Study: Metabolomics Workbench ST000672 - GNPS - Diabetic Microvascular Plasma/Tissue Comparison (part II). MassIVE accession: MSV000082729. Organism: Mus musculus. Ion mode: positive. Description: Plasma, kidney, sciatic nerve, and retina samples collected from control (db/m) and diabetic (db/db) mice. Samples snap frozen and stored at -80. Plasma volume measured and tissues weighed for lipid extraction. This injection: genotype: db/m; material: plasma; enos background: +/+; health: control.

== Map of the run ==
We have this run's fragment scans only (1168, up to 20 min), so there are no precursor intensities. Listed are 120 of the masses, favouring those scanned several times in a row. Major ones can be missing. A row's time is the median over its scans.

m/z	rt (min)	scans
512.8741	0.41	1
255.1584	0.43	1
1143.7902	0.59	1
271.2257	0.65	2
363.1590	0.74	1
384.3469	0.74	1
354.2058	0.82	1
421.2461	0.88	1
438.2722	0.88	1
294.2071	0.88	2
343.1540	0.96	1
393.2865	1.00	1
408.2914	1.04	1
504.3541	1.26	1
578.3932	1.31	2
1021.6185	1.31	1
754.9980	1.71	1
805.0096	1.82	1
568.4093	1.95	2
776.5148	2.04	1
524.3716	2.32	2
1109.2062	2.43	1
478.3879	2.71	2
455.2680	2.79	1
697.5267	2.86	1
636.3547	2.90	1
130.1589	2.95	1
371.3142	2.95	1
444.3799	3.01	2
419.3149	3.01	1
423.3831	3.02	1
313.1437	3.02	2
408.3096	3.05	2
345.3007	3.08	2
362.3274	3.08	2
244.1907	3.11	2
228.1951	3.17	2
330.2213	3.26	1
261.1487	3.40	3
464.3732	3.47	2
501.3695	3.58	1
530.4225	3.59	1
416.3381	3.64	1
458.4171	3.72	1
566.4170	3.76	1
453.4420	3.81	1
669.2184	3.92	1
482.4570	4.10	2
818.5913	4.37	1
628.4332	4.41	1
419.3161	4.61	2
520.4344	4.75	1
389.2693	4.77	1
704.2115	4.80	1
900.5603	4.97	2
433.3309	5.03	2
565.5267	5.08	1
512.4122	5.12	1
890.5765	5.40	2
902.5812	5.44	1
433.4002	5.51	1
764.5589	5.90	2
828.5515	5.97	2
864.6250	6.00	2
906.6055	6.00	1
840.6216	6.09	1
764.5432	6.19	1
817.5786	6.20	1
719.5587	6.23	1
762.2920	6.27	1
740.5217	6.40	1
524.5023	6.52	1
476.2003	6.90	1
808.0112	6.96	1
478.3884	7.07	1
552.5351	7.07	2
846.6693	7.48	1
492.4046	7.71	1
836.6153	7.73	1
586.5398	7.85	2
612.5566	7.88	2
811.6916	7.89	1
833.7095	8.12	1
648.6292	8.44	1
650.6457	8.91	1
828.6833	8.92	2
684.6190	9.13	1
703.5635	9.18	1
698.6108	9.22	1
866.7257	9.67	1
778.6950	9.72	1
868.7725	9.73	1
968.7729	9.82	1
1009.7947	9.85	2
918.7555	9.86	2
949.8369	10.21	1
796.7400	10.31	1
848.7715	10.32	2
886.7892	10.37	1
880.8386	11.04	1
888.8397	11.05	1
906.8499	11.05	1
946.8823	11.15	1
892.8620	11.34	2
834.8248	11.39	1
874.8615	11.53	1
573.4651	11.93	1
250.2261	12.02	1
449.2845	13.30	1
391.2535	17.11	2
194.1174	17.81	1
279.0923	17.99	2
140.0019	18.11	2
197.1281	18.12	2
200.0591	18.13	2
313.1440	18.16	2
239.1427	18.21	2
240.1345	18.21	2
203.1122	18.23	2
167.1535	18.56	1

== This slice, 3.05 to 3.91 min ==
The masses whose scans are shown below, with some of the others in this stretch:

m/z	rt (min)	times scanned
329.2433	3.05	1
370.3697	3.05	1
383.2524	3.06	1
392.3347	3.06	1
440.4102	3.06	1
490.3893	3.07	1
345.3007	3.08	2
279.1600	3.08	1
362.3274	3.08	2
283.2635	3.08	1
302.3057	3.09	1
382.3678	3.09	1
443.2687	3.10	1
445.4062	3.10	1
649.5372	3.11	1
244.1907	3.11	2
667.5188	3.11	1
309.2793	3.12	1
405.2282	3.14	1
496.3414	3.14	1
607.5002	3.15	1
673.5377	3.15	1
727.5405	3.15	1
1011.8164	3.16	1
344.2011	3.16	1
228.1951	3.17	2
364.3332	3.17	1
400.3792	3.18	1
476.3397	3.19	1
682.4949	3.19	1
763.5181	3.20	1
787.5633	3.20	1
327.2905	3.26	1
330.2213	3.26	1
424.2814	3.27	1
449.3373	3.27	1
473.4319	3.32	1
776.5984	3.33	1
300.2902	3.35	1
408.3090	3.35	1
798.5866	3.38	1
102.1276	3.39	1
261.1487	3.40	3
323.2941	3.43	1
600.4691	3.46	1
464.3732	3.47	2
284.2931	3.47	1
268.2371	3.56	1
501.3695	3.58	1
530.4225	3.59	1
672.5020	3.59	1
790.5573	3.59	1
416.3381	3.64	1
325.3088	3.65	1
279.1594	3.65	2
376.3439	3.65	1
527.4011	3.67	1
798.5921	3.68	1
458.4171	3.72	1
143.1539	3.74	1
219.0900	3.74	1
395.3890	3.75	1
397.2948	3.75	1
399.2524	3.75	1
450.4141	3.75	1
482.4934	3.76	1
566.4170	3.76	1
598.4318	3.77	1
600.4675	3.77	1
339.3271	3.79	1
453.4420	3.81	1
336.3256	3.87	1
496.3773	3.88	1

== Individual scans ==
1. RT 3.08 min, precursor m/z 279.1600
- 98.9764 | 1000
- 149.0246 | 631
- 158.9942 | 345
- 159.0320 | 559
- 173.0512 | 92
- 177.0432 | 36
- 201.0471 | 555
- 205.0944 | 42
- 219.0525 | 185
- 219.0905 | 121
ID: Probably not a sample metabolite as such: calcium adduct ion, CaC10H27N2O4+.

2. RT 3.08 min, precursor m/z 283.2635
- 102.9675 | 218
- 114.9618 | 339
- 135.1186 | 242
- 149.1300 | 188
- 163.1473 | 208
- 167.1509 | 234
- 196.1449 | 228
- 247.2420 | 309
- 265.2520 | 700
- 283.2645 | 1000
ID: Losses from the precursor: H2O to 265.2520, 2 H2O to 247.2420. Ion formula C18H35O2+; adduct and structure open. A better scan would help confirm this.

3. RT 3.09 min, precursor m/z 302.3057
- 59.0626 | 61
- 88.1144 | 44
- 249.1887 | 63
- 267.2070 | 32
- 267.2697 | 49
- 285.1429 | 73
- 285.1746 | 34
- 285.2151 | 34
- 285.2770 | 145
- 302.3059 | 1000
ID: Losses from the precursor: H2O + NH3 to 267.2697. Ion formula C18H40NO2+; adduct and structure open.

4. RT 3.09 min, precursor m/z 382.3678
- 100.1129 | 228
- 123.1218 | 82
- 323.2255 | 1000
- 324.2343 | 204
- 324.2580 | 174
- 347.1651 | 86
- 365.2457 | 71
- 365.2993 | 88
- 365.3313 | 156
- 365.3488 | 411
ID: Best ion formula, uncertain: C24H48NO2+. A better scan would help confirm this.

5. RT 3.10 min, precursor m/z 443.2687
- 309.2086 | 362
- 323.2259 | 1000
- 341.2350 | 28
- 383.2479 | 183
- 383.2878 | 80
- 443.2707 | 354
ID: Losses from the precursor: C2H4O2 to 383.2479. Tentative formulas, best first: C29H35N2O2+ 0.13.

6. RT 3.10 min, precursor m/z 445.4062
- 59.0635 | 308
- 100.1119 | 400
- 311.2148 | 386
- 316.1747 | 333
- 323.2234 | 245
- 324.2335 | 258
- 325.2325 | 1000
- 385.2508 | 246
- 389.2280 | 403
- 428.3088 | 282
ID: Low-mass fragments fit 100.1119 C6H14N+.

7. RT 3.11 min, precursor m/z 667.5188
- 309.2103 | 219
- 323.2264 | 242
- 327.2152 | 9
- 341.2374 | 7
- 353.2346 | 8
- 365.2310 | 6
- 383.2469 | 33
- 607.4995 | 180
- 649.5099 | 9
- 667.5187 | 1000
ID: Losses from the precursor: C2H4O2 to 607.4995. Tentative formulas, best first: C36H77O6P2+ 0.50; C38H72N2O5P+ 0.28.

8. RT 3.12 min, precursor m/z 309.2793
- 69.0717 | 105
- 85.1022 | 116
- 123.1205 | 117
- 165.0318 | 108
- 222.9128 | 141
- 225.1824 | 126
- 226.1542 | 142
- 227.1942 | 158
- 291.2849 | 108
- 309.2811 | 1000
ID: Best ion formula, uncertain: C20H37O2+.

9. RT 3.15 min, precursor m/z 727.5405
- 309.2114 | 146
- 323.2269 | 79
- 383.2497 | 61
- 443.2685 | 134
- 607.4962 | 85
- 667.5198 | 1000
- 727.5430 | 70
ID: Losses from the precursor: C2H4O2 to 667.5198. Tentative formulas, best first: C40H76N2O7P+ 0.21.

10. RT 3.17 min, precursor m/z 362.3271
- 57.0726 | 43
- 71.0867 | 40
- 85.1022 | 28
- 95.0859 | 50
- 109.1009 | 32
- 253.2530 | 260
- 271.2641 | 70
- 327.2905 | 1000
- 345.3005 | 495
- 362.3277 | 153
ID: Losses from the precursor: NH3 to 345.3005, H2O + NH3 to 327.2905. Fragments: 345.3005 C20H41O4+, 327.2905 C20H39O3+. Likely the lipid MG 17:0 (C20H40O4, [M+NH4]+).

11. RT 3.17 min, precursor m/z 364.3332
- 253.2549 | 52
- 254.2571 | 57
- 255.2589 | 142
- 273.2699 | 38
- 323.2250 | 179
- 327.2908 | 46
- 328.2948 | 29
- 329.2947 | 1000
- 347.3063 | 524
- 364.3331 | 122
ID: Losses from the precursor: NH3 to 347.3063. Tentative formulas, best first: C22H42N3O+ 0.97. If right, neutral C22H41N3O, [M+H]+. Under C22H42N3O+: assigned product ions: 347.3063 C22H39N2O+, 329.2947 C22H37N2+, 253.2549 C17H33O+.

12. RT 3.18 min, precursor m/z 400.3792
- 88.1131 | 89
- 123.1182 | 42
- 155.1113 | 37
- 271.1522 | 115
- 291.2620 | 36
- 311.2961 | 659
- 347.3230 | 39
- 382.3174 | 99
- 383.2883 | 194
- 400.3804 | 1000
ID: Fragment formulas: 311.2961 C20H39O2+, 88.1131 C5H14N+. Best ion formula, uncertain: C24H50NO3+.

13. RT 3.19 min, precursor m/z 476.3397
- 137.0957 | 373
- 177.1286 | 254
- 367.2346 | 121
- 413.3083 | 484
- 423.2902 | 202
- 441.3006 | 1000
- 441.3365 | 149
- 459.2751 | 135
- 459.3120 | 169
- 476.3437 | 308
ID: Losses from the precursor: NH3 to 459.3120. Fragments: 441.3006 C28H41O4+, 413.3083 C27H41O3+. Likely formula C28H42O5 ([M+NH4]+, ion C28H46NO5+).

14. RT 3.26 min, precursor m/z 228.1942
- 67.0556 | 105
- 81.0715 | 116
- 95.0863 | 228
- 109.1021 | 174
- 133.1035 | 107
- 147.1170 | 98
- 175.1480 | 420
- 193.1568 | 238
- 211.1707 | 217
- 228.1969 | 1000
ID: Losses from the precursor: H2O + NH3 to 193.1568.

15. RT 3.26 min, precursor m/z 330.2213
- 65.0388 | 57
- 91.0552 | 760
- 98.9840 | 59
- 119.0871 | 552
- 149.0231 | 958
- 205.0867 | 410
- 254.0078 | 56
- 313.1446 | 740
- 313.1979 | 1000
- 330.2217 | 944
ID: Assigned ions: 313.1979 C24H25+, 91.0552 C7H7+, 65.0388 C5H5+. Best ion formula, uncertain: C24H28N+.

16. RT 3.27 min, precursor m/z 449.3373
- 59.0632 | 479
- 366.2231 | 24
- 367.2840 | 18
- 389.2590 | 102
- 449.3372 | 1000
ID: Best ion formula, uncertain: C26H45N2O4+. This ion alone may not settle the call.

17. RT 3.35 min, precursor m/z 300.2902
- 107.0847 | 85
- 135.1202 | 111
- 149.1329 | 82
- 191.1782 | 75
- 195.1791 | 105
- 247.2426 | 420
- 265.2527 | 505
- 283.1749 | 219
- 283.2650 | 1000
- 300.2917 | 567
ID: Losses from the precursor: NH3 to 283.2650, H2O + NH3 to 265.2527. Likely the lipid FA 18:1 (C18H34O2, [M+NH4]+). A better scan would help confirm this.

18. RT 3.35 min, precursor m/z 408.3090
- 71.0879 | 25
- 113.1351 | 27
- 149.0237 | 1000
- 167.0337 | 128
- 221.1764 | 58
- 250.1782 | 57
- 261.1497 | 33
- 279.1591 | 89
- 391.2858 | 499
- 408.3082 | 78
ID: Peaks explained: 391.2858 C24H39O4+, 279.1591 C16H23O4+, 221.1764 C11H25O4+, 167.0337 C8H7O4+, 149.0237 C8H5O3+. Likely formula C24H38O4 ([M+NH4]+, ion C24H42NO4+). Class: Benzene and substituted derivatives.

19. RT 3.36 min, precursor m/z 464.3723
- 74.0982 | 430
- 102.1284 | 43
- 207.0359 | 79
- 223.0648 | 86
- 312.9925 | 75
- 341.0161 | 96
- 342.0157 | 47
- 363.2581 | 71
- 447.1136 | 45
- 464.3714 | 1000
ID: Ion formula C28H50NO4+; adduct and structure open. A better scan would help confirm this.

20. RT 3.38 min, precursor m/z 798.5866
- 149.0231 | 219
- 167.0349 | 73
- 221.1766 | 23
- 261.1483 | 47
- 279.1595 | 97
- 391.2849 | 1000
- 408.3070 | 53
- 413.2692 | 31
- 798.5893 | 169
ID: Comes out with scan 18, and the two masses fit one molecule, C24H38O4, as [M+NH4]+ there and [2M+NH4]+ here. That would make the ion C48H80NO8+.

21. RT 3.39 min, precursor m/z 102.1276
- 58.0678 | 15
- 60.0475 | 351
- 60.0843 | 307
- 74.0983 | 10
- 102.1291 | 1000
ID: Best ion formula, uncertain: C6H16N+.

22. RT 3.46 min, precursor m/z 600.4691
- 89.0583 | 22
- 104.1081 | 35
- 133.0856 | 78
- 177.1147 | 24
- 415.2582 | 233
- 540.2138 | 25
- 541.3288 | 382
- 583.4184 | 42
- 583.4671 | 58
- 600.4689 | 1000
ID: Ion formula C30H66NO10+; adduct and structure open. A better scan would help confirm this.

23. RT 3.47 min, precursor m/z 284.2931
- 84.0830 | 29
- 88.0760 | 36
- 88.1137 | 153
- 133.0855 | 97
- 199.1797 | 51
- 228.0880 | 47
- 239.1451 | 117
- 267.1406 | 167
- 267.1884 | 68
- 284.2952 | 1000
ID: Low-mass fragments fit 88.0760 C4H10NO+.

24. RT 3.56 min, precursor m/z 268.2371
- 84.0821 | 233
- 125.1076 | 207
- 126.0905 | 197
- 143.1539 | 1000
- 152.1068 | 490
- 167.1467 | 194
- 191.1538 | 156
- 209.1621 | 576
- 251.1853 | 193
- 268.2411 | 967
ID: Low-mass fragments fit 143.1539 C8H19N2+, 125.1076 C7H13N2+.

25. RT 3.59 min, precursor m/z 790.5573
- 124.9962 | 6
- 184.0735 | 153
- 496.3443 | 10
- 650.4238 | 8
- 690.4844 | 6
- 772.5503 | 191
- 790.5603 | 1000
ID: Losses from the precursor: H2O to 772.5503. Assigned product ions: 772.5503 C42H79NO9P+, 496.3443 C24H51NO7P+, 184.0735 C5H15NO4P+. Best ion formula, uncertain: C42H81NO10P+.

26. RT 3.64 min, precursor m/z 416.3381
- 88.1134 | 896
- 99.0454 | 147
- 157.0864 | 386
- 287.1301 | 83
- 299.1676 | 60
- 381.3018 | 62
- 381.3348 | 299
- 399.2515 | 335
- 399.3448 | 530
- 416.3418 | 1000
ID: Low-mass fragments fit 99.0454 C5H7O2+, 88.1134 C5H14N+.

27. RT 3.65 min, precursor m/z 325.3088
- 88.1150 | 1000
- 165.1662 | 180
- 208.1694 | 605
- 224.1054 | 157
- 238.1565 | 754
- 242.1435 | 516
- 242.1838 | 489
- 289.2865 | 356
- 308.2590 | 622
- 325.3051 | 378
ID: Best ion formula, uncertain: C21H41O2+. A better scan would help confirm this.

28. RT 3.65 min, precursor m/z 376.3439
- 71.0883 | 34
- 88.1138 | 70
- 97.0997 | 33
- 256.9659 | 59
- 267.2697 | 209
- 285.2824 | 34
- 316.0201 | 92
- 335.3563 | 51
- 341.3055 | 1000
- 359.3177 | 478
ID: Losses from the precursor: NH3 to 359.3177, H2O + NH3 to 341.3055. Best ion formula, uncertain: C21H46NO4+. This ion alone may not settle the call.

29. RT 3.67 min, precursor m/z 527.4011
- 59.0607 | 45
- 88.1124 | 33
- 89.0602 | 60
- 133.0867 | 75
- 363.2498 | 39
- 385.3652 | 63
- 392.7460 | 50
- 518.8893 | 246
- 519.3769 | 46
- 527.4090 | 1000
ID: Low-mass fragments fit 133.0867 C6H13O3+, 89.0602 C4H9O2+, 88.1124 C5H14N+, 59.0607 C2H7N2+. Possible markers: 133.0867 (polyethylene glycol unit), 89.0602 (polyethylene glycol unit).

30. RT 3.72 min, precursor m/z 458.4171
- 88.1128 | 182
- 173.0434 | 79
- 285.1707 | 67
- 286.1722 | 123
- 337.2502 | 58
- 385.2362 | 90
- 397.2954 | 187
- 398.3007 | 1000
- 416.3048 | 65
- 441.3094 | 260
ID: Low-mass fragments fit 88.1128 C5H14N+.

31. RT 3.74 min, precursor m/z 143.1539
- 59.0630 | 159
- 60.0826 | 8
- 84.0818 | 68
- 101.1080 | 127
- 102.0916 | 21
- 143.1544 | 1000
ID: Losses from the precursor: C3H6 to 101.1080. Fragment formulas: 101.1080 C5H13N2+, 84.0818 C5H10N+. Likely formula C8H18N2 ([M+H]+, ion C8H19N2+). Class: Organonitrogen compounds.
Candidates for C8H18N2 [M+H]+, with the chance of each: N,N'-di(propan-2-yl)ethene-1,2-diamine, CC(C)NC=CNC(C)C: 6%; N,N'-di(propan-2-yl)ethanimidamide, CC(=NC(C)C)NC(C)C: 6%; none of these: 88%

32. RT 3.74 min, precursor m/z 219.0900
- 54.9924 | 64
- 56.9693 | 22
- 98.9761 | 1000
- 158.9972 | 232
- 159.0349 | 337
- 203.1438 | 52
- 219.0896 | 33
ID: Reads as metal adduct ion.

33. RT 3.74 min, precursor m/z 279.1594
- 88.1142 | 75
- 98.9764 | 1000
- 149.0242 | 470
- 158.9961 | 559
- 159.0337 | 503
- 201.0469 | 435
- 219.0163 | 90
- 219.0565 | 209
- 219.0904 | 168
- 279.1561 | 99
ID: Probably not a sample metabolite as such: calcium adduct ion, CaC10H27N2O4+.

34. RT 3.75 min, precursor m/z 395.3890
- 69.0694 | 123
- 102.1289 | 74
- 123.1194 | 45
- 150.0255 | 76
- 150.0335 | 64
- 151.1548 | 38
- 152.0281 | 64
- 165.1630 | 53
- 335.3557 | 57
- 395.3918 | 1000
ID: Low-mass fragments fit 102.1289 C6H16N+, 69.0694 C5H9+.

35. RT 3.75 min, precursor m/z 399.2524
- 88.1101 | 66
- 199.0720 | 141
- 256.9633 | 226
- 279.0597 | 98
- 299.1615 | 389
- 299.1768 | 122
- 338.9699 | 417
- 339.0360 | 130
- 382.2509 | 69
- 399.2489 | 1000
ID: Fragments: 299.1768 C16H28O3P+, 299.1615 C12H28O6P+. Ion formula C18H40O7P+; adduct and structure open.

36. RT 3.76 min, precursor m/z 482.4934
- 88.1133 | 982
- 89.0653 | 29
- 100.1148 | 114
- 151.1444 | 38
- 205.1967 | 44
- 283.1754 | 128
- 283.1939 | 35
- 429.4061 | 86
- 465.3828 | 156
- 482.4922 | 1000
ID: Low-mass fragments fit 88.1133 C5H14N+. Tentative formulas, best first: C31H64NO2+ 0.46.

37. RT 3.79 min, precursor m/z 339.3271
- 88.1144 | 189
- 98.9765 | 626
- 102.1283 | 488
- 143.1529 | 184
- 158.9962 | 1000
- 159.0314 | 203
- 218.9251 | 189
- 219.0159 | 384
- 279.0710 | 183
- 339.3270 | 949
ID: Low-mass fragments fit 102.1283 C6H16N+.

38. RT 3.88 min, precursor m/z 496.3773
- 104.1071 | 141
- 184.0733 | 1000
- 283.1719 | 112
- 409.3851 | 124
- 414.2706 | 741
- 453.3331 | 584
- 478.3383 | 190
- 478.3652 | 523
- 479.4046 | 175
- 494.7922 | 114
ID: Losses from the precursor: H2O to 478.3652. Ion formula C25H55NO6P+; adduct and structure open. A better scan would help confirm this.

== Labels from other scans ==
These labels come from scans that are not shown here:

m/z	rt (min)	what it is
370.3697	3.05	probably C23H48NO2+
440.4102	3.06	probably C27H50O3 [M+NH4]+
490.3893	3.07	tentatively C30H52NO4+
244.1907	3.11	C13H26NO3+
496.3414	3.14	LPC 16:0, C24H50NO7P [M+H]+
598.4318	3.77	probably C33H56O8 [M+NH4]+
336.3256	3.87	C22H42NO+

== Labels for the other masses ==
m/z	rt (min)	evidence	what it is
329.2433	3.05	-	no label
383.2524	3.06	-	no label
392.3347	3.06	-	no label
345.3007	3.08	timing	probably [M+H]+ of the molecule that gives 362.3274 (likely MG 17:0)
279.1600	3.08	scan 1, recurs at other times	probably a calcium adduct ion (perhaps background, or a peak's tail)
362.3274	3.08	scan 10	likely MG 17:0, C20H40O4 [M+NH4]+
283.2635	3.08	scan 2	probably C18H35O2+
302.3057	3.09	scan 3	probably C18H40NO2+
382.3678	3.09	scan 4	tentatively C24H48NO2+
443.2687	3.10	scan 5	no label
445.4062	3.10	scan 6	no label
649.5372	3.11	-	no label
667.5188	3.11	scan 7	no label
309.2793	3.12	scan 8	tentatively C20H37O2+
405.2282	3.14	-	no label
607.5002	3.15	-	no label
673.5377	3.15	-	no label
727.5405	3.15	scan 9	no label
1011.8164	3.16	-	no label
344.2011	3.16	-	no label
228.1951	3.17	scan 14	no label
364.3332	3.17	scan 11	no label
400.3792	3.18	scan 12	tentatively C24H50NO3+
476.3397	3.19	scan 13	probably C28H42O5 [M+NH4]+
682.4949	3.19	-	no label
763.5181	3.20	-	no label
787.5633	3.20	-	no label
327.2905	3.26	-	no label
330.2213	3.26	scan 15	tentatively C24H28N+
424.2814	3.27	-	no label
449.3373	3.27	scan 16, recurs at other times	tentatively C26H45N2O4+ (perhaps background, or a peak's tail)
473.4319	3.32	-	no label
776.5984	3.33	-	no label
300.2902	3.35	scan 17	likely FA 18:1, C18H34O2 [M+NH4]+
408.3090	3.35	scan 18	probably C24H38O4 [M+NH4]+
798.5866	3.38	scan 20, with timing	probably [2M+NH4]+ of the molecule that gives 408.3090 (C24H38O4)
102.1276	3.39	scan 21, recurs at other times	tentatively C6H16N+ (perhaps background, or a peak's tail)
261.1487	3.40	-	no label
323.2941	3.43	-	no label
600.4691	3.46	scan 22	probably C30H66NO10+
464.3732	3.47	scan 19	probably C28H50NO4+
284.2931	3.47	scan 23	no label
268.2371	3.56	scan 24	no label
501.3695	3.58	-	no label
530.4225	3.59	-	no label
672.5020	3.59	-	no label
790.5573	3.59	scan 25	tentatively C42H81NO10P+
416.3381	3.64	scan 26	no label
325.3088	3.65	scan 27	tentatively C21H41O2+
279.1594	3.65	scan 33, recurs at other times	probably a calcium adduct ion (perhaps background, or a peak's tail)
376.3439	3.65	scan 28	tentatively C21H46NO4+
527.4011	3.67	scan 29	no label
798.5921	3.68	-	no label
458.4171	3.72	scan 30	no label
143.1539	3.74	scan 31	probably C8H18N2 [M+H]+
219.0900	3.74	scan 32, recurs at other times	probably a metal adduct ion (perhaps background, or a peak's tail)
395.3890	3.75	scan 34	no label
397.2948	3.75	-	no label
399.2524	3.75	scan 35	probably C18H40O7P+
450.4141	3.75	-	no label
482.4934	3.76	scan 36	no label
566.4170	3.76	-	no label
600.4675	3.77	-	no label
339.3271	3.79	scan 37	no label
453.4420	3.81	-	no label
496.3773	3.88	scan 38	probably C25H55NO6P+

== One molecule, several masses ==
- At 3.08 min, 2 masses probably come from one molecule, likely MG 17:0 (C20H40O4): 362.3274 [M+NH4]+ and 345.3007 [M+H]+.
- At 3.35 min, 2 masses probably come from one molecule, C24H38O4: 408.3090 [M+NH4]+ and 798.5866 [2M+NH4]+.